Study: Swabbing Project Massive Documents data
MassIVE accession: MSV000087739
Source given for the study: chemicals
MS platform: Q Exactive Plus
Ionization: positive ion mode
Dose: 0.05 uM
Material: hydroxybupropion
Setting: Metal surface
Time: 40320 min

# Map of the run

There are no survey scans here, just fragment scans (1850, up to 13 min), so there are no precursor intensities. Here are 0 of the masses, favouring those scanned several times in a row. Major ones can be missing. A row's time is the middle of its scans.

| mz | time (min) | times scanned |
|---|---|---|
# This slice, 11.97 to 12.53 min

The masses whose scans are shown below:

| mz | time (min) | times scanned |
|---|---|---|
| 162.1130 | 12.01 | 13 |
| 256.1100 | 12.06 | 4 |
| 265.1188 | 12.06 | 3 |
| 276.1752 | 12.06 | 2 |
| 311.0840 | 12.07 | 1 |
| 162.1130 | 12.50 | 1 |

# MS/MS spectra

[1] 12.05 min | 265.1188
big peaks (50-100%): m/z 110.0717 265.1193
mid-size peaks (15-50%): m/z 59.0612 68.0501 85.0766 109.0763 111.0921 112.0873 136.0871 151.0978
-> Best ion formula, uncertain: C13H17N2O4+. A better scan would help confirm this.
Assigned peaks:
- 265.1193 C13H17N2O4+ (precursor)
- 111.0921 C6H11N2+
- 109.0763 C6H9N2+
- 85.0766 C4H9N2+
- 68.0501 C4H6N+
- 59.0612 C2H7N2+

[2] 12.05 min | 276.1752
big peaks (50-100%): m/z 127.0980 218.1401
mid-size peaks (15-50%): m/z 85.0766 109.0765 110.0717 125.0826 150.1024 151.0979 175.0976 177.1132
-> By mass alone: 85.0766 C4H9N2+. No formula scored well. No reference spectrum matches.

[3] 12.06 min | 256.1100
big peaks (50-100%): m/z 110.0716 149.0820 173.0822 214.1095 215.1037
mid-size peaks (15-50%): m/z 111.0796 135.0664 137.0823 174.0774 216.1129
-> Likely inorganic or metal-containing ion. A better scan would help confirm this.

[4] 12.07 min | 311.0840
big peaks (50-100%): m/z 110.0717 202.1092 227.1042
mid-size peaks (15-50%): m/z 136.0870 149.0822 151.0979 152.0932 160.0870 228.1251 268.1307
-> No formula scored well. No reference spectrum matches.

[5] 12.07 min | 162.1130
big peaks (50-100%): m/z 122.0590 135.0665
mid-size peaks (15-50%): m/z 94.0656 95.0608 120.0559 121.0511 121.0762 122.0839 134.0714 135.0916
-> The ion is C7H16NO3+. A better scan would help confirm this.

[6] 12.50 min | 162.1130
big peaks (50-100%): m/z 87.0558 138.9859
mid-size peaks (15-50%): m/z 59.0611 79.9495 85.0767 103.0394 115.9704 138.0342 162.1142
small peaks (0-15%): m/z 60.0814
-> The ion is C7H16NO3+. Some main peaks are unassigned, so the spectrum may be mixed.

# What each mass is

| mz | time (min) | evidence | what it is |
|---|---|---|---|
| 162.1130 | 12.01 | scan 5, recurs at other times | probably C7H16NO3+ (perhaps background, or a peak's tail) |
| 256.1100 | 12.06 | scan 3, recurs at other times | probably an inorganic or metal-containing ion (perhaps background, or a peak's tail) |
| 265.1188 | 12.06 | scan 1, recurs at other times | tentatively C13H17N2O4+ (perhaps background, or a peak's tail) |
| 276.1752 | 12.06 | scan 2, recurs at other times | unknown (perhaps background, or a peak's tail) |
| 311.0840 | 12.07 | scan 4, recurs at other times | unknown (perhaps background, or a peak's tail) |
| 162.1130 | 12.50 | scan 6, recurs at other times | probably C7H16NO3+ (the spectrum may be mixed) (perhaps background, or a peak's tail) |